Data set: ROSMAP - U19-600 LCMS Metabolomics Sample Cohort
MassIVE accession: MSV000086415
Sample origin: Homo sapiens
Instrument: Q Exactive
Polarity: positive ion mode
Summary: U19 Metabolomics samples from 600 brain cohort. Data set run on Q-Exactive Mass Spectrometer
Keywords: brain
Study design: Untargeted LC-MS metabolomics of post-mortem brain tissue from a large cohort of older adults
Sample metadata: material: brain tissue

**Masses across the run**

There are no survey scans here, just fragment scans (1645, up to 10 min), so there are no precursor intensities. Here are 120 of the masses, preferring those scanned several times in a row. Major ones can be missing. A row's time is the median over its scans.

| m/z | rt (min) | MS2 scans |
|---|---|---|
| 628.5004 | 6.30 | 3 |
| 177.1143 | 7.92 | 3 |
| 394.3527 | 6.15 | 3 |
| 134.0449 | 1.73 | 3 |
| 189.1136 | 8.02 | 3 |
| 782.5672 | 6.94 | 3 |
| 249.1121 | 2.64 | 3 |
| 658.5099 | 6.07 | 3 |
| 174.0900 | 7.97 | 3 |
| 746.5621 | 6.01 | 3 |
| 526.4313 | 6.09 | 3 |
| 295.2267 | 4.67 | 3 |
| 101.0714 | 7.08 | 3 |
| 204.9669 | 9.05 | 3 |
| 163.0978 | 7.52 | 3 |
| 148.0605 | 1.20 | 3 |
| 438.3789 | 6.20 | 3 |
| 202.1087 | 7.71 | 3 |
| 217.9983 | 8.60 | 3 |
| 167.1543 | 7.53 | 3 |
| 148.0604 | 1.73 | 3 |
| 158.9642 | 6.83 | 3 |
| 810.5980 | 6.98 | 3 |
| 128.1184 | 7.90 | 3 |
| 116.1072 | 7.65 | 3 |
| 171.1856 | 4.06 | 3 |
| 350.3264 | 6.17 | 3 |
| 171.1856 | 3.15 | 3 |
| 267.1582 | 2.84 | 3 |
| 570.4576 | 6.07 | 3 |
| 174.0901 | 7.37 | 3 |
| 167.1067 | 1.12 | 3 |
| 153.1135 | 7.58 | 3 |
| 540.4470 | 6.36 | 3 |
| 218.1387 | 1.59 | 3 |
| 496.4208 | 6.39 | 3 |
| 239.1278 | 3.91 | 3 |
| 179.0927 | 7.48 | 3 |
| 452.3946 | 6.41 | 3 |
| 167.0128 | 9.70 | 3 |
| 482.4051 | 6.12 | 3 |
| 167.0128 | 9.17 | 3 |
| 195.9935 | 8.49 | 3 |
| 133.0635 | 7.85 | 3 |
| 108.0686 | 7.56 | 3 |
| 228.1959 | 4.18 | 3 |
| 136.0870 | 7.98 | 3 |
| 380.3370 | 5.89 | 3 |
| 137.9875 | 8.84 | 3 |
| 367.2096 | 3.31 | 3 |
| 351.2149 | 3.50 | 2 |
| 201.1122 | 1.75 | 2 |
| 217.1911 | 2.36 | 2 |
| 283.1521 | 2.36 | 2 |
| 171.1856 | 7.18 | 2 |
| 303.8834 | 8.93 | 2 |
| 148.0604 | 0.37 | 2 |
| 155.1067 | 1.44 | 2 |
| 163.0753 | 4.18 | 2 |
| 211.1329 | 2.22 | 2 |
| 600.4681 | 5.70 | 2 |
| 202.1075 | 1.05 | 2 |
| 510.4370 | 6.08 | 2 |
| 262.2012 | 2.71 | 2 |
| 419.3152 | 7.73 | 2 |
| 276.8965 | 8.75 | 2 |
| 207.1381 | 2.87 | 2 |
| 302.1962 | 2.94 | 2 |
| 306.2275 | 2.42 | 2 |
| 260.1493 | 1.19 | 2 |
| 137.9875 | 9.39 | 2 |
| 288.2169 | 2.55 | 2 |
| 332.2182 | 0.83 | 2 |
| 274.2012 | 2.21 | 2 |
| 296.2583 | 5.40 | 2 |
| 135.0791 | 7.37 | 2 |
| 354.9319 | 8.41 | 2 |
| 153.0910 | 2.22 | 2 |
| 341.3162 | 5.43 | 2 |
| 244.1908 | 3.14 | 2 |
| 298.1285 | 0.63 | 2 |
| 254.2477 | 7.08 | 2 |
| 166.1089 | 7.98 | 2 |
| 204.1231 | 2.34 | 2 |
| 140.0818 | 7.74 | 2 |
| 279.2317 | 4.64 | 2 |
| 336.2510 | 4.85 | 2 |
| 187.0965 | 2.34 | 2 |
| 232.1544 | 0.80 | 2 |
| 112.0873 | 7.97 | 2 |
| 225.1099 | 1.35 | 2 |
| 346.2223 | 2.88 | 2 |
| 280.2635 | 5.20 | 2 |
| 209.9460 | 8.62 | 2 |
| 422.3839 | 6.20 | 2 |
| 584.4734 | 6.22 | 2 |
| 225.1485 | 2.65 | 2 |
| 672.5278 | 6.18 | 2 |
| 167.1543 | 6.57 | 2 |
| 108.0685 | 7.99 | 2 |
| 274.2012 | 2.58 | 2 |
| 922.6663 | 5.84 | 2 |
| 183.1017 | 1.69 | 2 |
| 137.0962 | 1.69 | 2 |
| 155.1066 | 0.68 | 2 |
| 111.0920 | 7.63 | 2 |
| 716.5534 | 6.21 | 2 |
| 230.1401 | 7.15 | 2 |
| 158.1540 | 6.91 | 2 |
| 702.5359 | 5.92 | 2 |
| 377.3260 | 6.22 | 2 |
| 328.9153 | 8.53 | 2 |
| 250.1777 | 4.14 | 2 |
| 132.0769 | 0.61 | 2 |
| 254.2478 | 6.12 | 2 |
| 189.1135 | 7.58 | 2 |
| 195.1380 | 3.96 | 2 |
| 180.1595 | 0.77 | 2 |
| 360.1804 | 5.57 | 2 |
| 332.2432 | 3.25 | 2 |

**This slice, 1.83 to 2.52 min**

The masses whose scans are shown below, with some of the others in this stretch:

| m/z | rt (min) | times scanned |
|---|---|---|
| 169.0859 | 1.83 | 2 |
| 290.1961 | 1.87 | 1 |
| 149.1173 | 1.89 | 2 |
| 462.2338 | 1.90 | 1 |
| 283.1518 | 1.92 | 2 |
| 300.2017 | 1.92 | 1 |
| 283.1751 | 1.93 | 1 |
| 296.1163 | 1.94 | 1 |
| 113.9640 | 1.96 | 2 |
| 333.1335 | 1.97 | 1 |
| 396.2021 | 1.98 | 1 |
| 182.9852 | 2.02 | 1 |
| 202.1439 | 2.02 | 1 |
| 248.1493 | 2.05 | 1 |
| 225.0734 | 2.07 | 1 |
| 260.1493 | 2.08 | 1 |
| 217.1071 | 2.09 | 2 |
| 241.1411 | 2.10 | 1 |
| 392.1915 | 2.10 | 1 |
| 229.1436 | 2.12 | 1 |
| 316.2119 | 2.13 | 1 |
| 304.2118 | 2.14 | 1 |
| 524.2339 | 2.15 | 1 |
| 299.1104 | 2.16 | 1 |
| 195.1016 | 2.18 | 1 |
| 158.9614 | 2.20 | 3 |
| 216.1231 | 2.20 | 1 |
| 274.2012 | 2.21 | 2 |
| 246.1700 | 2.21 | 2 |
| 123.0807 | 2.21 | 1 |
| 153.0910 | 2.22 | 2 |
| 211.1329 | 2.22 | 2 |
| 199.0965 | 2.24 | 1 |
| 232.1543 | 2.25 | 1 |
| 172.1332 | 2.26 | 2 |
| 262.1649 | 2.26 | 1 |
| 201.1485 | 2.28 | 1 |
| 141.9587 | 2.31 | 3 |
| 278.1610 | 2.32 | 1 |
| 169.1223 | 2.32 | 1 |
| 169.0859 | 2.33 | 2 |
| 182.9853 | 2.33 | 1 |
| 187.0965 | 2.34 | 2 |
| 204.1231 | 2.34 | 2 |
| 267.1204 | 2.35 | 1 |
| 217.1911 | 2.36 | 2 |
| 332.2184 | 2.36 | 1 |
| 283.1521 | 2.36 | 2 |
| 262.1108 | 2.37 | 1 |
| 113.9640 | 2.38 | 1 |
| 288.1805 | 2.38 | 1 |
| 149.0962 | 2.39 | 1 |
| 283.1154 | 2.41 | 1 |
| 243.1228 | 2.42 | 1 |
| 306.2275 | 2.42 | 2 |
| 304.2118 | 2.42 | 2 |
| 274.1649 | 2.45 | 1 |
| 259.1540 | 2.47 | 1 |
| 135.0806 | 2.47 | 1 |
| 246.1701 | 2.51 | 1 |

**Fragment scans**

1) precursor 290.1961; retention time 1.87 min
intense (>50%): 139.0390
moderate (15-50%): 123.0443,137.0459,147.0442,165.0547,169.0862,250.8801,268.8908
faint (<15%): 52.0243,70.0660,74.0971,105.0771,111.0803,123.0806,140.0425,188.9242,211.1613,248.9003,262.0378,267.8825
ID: Tentative composition C14H28NO5+. The call may need more than this one scan.
Peaks:
147.0442 = C9H7O2+
139.0390 = C7H7O3+
123.0806 = C8H11O+
123.0443 = C7H7O2+
111.0803 = C7H11O+

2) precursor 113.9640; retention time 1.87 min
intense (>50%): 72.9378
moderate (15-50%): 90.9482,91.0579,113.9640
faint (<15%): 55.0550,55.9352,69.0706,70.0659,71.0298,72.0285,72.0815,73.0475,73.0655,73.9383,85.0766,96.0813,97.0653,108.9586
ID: Likely iron adduct ion: FeC2H4NO+.

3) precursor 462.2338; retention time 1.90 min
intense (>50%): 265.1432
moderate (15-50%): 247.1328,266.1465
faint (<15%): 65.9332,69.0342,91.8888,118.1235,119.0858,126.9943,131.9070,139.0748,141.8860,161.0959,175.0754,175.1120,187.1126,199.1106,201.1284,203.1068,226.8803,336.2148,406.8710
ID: Ion C21H36NO10+, likely [M+NH4]+ of C21H32O10; structure open.

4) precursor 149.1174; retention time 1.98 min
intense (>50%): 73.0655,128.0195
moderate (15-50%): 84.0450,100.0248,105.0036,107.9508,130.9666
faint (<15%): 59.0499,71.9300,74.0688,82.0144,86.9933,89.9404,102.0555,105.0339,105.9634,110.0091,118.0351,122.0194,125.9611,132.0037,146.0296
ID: Ion C7H17O3+, likely [M+H]+ of C7H16O3; structure open. Some main peaks are unassigned, so the spectrum may be mixed.

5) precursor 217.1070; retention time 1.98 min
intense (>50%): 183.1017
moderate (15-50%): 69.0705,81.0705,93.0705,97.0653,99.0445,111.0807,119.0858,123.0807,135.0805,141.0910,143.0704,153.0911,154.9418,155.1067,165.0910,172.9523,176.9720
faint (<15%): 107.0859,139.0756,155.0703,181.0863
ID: Ion C10H17O5+, likely [M+H]+ of C10H16O5; structure open.
Peaks:
181.0863 = C10H13O3+ loss of 2 H2O
155.1067 = C9H15O2+ loss of CH2O3
155.0703 = C8H11O3+ loss of C2H6O2
153.0911 = C9H13O2+ loss of CH2O2 + H2O
143.0704 = C7H11O3+ loss of C3H6O2
141.0910 = C8H13O2+ loss of C2H4O3
139.0756 = C8H11O2+ loss of C2H6O3
135.0805 = C9H11O+
123.0807 = C8H11O+ loss of C2H6O4
119.0858 = C9H11+
111.0807 = C7H11O+
107.0859 = C8H11+
99.0445 = C5H7O2+
97.0653 = C6H9O+
93.0705 = C7H9+
81.0705 = C6H9+
69.0705 = C5H9+

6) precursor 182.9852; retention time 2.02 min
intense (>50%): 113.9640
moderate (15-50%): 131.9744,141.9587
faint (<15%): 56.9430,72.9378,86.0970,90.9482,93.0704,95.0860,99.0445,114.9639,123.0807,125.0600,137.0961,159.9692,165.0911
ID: Reads as inorganic or metal-containing ion.

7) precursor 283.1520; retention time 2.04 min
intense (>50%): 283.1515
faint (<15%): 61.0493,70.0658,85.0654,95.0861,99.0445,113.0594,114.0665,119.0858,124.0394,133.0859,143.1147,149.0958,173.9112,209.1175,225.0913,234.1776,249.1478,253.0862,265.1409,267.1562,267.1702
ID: Small ions: 133.0859 C6H13O3+, 119.0858 C9H11+, 114.0665 C4H8N3O+, 99.0445 C5H7O2+, 95.0861 C7H11+, 85.0654 C5H9O+, 70.0658 C4H8N+. Often a marker: 133.0859 (polyethylene glycol unit), 70.0658 (proline immonium); isomers are possible.

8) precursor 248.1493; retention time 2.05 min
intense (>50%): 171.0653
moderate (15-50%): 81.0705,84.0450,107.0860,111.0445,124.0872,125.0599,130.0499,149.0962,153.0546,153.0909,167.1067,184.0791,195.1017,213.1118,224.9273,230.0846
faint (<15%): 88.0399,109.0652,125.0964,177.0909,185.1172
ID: Tentative composition C11H22NO5+.
Peaks:
213.1118 = C11H17O4+ loss of H2O + NH3
195.1017 = C11H15O3+ loss of 2 H2O + NH3
185.1172 = C10H17O3+ loss of CH5NO2
177.0909 = C11H13O2+
171.0653 = C8H11O4+
167.1067 = C10H15O2+
153.0909 = C9H13O2+
153.0546 = C8H9O3+
149.0962 = C10H13O+
125.0964 = C8H13O+
125.0599 = C7H9O2+
111.0445 = C6H7O2+
109.0652 = C7H9O+
107.0860 = C8H11+
81.0705 = C6H9+

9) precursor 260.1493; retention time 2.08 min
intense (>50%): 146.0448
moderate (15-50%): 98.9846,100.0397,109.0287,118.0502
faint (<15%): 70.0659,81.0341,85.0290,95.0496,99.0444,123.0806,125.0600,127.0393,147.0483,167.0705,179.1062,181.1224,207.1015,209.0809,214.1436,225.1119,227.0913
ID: Ion C12H22NO5+, likely [M+H]+ of C12H21NO5; structure open. Class: Carboxylic acids and derivatives.
Peaks:
225.1119 = C12H17O4+ loss of H2O + NH3
214.1436 = C11H20NO3+ loss of CH2O2
207.1015 = C12H15O3+ loss of 2 H2O + NH3
181.1224 = C11H17O2+ loss of CH5NO3
179.1062 = C11H15O2+
167.0705 = C9H11O3+
146.0448 = C5H8NO4+
127.0393 = C6H7O3+
125.0600 = C7H9O2+
123.0806 = C8H11O+
118.0502 = C4H8NO3+
109.0287 = C6H5O2+
100.0397 = C4H6NO2+
99.0444 = C5H7O2+
95.0496 = C6H7O+
85.0290 = C4H5O2+
81.0341 = C5H5O+
70.0659 = C4H8N+

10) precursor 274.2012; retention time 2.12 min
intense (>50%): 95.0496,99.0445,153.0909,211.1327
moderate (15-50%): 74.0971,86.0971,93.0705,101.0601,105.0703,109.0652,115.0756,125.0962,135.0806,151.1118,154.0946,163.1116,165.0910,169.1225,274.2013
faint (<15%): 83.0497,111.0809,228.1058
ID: Tentative composition C14H28NO4+. A better scan would help confirm this.
Peaks:
274.2013 = precursor
211.1327 = C12H19O3+
169.1225 = C10H17O2+
163.1116 = C11H15O+
135.0806 = C9H11O+
125.0962 = C8H13O+
115.0756 = C6H11O2+
111.0809 = C7H11O+
109.0652 = C7H9O+
105.0703 = C8H9+
101.0601 = C5H9O2+
99.0445 = C5H7O2+
95.0496 = C6H7O+
93.0705 = C7H9+
83.0497 = C5H7O+

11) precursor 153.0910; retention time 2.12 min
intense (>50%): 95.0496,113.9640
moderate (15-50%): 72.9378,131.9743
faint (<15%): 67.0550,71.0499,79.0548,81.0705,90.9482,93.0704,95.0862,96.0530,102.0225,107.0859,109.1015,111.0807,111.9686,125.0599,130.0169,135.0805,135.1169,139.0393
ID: Ion C9H13O2+, likely [M+H]+ of C9H12O2; structure open. Some main peaks are unassigned, so the spectrum may be mixed.

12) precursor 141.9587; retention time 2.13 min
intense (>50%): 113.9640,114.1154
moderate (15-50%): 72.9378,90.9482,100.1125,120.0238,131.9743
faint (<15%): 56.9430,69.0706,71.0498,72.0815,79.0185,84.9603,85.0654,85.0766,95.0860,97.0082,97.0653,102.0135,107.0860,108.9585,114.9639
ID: Reads as inorganic or metal-containing ion.

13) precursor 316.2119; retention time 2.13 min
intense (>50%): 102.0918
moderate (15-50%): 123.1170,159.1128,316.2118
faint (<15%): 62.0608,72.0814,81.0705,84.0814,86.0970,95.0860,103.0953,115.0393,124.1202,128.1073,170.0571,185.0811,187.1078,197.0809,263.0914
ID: Tentative composition C16H30NO5+. A better scan would help confirm this.
Peaks:
316.2118 = precursor
123.1170 = C9H15+
102.0918 = C5H12NO+
81.0705 = C6H9+
72.0814 = C4H10N+
62.0608 = C2H8NO+

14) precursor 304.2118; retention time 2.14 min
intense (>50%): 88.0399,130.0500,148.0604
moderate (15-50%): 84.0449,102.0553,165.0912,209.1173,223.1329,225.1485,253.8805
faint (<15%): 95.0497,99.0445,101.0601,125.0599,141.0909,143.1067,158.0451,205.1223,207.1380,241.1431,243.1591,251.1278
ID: Tentative composition C15H30NO5+.
Peaks:
243.1591 = C13H23O4+ loss of C2H7NO
225.1485 = C13H21O3+
223.1329 = C13H19O3+
209.1173 = C12H17O3+
207.1380 = C13H19O2+
205.1223 = C13H17O2+
165.0912 = C10H13O2+
158.0451 = C6H8NO4+
148.0604 = C5H10NO4+
143.1067 = C8H15O2+
141.0909 = C8H13O2+
130.0500 = C5H8NO3+
125.0599 = C7H9O2+
102.0553 = C4H8NO2+
101.0601 = C5H9O2+
99.0445 = C5H7O2+
95.0497 = C6H7O+
88.0399 = C3H6NO2+
84.0449 = C4H6NO+

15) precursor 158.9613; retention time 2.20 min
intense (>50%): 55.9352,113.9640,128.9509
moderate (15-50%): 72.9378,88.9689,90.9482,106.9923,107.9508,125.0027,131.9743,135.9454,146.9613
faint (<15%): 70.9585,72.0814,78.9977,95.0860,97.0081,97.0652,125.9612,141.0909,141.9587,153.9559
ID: Reads as salt cluster ion.

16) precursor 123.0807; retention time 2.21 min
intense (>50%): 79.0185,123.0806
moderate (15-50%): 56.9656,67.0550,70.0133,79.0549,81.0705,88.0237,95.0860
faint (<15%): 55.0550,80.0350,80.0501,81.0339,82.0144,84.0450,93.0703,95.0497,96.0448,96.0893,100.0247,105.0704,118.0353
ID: Ion C8H11O+, likely [M+H]+ of C8H10O; structure open.
Peaks:
123.0806 = precursor
105.0704 = C8H9+ loss of H2O
95.0860 = C7H11+ loss of CO
95.0497 = C6H7O+ loss of C2H4
93.0703 = C7H9+ loss of CH2O
81.0705 = C6H9+ loss of C2H2O
79.0549 = C6H7+ loss of C2H4O
79.0185 = C5H3O+ loss of C3H8
67.0550 = C5H7+ loss of C3H4O
55.0550 = C4H7+ loss of C4H4O

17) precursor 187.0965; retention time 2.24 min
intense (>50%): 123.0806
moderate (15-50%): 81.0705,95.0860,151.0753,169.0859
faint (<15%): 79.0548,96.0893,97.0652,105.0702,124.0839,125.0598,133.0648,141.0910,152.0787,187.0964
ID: Ion C9H15O4+, likely [M+H]+ of C9H14O4; structure open.
Peaks:
187.0964 = precursor
169.0859 = C9H13O3+ loss of H2O
151.0753 = C9H11O2+ loss of 2 H2O
141.0910 = C8H13O2+ loss of CH2O2
123.0806 = C8H11O+ loss of CH2O2 + H2O
105.0702 = C8H9+
95.0860 = C7H11+ loss of C2H4O4
81.0705 = C6H9+
79.0548 = C6H7+

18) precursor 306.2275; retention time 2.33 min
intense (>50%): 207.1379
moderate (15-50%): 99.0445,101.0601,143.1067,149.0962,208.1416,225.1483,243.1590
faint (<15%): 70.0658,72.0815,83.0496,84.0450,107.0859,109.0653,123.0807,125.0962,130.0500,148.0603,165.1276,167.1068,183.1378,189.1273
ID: Ion C15H32NO5+, likely [M+NH4]+ of C15H28O5; structure open.
Peaks:
243.1590 = C13H23O4+
225.1483 = C13H21O3+
207.1379 = C13H19O2+
189.1273 = C13H17O+
167.1068 = C10H15O2+
165.1276 = C11H17O+
149.0962 = C10H13O+
143.1067 = C8H15O2+
125.0962 = C8H13O+
123.0807 = C8H11O+
109.0653 = C7H9O+
107.0859 = C8H11+
101.0601 = C5H9O2+
99.0445 = C5H7O2+
83.0496 = C5H7O+

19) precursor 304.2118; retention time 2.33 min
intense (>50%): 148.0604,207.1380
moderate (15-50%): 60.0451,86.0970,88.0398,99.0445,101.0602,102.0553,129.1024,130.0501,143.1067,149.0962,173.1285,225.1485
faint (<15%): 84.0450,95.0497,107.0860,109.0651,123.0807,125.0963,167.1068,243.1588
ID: Tentative composition C15H30NO5+. A better scan would help confirm this.
Peaks:
225.1485 = C13H21O3+
207.1380 = C13H19O2+
167.1068 = C10H15O2+
149.0962 = C10H13O+
143.1067 = C8H15O2+
125.0963 = C8H13O+
123.0807 = C8H11O+
109.0651 = C7H9O+
107.0860 = C8H11+
101.0602 = C5H9O2+
99.0445 = C5H7O2+
95.0497 = C6H7O+

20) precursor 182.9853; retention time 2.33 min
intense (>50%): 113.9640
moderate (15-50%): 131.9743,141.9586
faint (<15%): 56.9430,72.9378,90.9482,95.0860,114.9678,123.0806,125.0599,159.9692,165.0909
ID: Reads as inorganic or metal-containing ion.

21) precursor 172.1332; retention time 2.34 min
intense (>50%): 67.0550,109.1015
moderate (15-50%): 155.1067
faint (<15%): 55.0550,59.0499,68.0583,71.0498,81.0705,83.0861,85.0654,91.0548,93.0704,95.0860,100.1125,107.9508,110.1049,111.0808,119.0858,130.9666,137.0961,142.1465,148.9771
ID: Ion C9H18NO2+, likely [M+NH4]+ of C9H14O2; structure open.
Peaks:
155.1067 = C9H15O2+ loss of NH3
137.0961 = C9H13O+ loss of H2O + NH3
119.0858 = C9H11+ loss of 2 H2O + NH3
111.0808 = C7H11O+ loss of C2H7NO
109.1015 = C8H13+ loss of CH5NO2
95.0860 = C7H11+ loss of C2H7NO2
93.0704 = C7H9+
83.0861 = C6H11+ loss of C3H7NO2
81.0705 = C6H9+ loss of C3H9NO2
67.0550 = C5H7+

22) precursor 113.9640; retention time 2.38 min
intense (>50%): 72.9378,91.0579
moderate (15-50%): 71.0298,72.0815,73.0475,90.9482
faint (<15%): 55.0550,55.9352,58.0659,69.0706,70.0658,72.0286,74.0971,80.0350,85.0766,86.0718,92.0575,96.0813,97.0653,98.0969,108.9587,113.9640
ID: Likely iron adduct ion: FeC2H4NO+. A better scan would help confirm this.

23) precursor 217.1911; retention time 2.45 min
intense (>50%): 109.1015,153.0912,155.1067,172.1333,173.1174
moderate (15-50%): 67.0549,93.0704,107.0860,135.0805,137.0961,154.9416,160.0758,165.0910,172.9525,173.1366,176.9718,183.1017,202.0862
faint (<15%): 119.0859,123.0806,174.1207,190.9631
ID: Tentative composition C11H25N2O2+. This ion alone may not settle the call. Some main peaks are unassigned, so the spectrum may be mixed.

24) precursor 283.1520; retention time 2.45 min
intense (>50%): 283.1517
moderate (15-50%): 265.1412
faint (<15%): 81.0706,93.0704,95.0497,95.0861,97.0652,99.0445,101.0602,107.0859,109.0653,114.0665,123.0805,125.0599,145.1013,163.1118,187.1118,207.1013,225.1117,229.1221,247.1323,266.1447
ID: Ion C13H24NaO5+, likely [M+Na]+ of C13H24O5; structure open. A better scan would help confirm this.
Peaks:
283.1517 = precursor
265.1412 = C13H22NaO4+ loss of H2O
187.1118 = C13H15O+
163.1118 = C11H15O+
145.1013 = C11H13+
125.0599 = C7H9O2+
123.0805 = C8H11O+
109.0653 = C7H9O+
107.0859 = C8H11+
101.0602 = C5H9O2+
99.0445 = C5H7O2+
97.0652 = C6H9O+
95.0861 = C7H11+
95.0497 = C6H7O+
93.0704 = C7H9+
81.0706 = C6H9+

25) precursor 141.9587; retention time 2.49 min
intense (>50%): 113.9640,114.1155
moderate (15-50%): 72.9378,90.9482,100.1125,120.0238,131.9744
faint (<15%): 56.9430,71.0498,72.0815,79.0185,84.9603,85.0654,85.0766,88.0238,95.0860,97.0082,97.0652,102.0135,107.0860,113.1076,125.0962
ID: Reads as inorganic or metal-containing ion.

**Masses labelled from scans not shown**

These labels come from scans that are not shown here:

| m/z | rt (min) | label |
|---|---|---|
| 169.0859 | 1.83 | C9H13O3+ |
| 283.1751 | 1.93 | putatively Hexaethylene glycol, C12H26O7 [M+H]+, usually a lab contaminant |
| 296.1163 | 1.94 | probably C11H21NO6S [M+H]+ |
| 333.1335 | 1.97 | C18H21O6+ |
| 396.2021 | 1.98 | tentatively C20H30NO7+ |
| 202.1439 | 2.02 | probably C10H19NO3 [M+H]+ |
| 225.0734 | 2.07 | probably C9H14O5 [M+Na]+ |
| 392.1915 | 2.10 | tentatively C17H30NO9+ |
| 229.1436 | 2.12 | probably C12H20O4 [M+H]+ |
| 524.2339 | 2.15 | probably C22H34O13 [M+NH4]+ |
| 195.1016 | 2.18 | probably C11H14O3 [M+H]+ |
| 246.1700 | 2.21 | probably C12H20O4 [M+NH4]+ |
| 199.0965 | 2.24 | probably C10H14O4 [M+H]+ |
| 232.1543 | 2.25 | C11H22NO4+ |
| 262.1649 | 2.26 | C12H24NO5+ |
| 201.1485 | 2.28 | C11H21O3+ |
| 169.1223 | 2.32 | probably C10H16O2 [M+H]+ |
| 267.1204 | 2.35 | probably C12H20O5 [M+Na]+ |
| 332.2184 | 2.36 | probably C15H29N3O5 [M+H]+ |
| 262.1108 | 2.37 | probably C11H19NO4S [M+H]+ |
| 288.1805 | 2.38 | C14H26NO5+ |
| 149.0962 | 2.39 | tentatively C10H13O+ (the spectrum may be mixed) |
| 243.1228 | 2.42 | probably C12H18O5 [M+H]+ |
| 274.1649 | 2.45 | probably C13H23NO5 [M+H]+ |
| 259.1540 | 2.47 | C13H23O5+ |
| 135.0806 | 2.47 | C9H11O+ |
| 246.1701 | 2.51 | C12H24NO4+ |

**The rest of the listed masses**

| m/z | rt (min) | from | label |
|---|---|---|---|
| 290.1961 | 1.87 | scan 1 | tentatively C14H28NO5+ |
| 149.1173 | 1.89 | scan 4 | probably C7H16O3 [M+H]+ (the spectrum may be mixed) |
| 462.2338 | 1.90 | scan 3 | probably C21H32O10 [M+NH4]+ |
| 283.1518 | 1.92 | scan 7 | no label |
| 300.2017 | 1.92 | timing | probably [M+NH4]+ of the molecule that gives 283.1751 (putatively Hexaethylene glycol), usually a lab contaminant |
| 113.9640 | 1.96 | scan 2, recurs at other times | probably an iron adduct ion (perhaps background, or a peak's tail) |
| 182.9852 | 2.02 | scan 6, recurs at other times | probably an inorganic or metal-containing ion (perhaps background, or a peak's tail) |
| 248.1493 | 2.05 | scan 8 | tentatively C11H22NO5+ |
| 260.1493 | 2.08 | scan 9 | probably C12H21NO5 [M+H]+ |
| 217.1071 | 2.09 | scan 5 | probably C10H16O5 [M+H]+ |
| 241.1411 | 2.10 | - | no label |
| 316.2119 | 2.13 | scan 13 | tentatively C16H30NO5+ |
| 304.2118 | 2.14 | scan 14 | tentatively C15H30NO5+ |
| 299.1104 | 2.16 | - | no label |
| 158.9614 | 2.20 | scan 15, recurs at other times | probably a salt cluster ion (perhaps background, or a peak's tail) |
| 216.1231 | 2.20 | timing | probably [M+NH4]+ of the molecule that gives 199.0965 (C10H14O4) |
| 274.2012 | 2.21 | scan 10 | tentatively C14H28NO4+ |
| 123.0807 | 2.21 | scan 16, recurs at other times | probably C8H10O [M+H]+ (perhaps background, or a peak's tail) |
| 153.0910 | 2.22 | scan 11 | probably C9H12O2 [M+H]+ (the spectrum may be mixed) |
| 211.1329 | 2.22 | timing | probably [M+H-H2O]+ of the molecule that gives 246.1700 (C12H20O4) |
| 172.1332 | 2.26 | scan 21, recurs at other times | probably C9H14O2 [M+NH4]+ (perhaps background, or a peak's tail) |
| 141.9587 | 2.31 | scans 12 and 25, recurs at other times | probably an inorganic or metal-containing ion (perhaps background, or a peak's tail) |
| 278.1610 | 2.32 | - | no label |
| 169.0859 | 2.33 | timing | probably [M+H-H2O]+ of the molecule that gives 187.0965 (C9H14O4) |
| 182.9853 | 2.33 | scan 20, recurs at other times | probably an inorganic or metal-containing ion (perhaps background, or a peak's tail) |
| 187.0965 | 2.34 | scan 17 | probably C9H14O4 [M+H]+ |
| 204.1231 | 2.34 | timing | probably [M+NH4]+ of the molecule that gives 187.0965 (C9H14O4) |
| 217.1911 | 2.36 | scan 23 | tentatively C11H25N2O2+ (the spectrum may be mixed) |
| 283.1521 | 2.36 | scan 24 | probably C13H24O5 [M+Na]+ |
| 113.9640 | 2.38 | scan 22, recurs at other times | probably an iron adduct ion (perhaps background, or a peak's tail) |
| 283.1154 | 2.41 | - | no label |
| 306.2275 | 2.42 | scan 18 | probably C15H28O5 [M+NH4]+ |
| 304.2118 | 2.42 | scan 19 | tentatively C15H30NO5+ |

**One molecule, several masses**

- At 1.93 min, 2 masses probably come from one molecule, putatively Hexaethylene glycol (C12H26O7), usually a lab contaminant: 283.1751 [M+H]+ and 300.2017 [M+NH4]+.
- At 2.21 min, 2 masses probably come from one molecule, C12H20O4: 246.1700 [M+NH4]+ and 211.1329 [M+H-H2O]+.
- At 2.24 min, 2 masses probably come from one molecule, C10H14O4: 199.0965 [M+H]+ and 216.1231 [M+NH4]+.
- At 2.34 min, 3 masses probably come from one molecule, C9H14O4: 187.0965 [M+H]+, 204.1231 [M+NH4]+ and 169.0859 [M+H-H2O]+.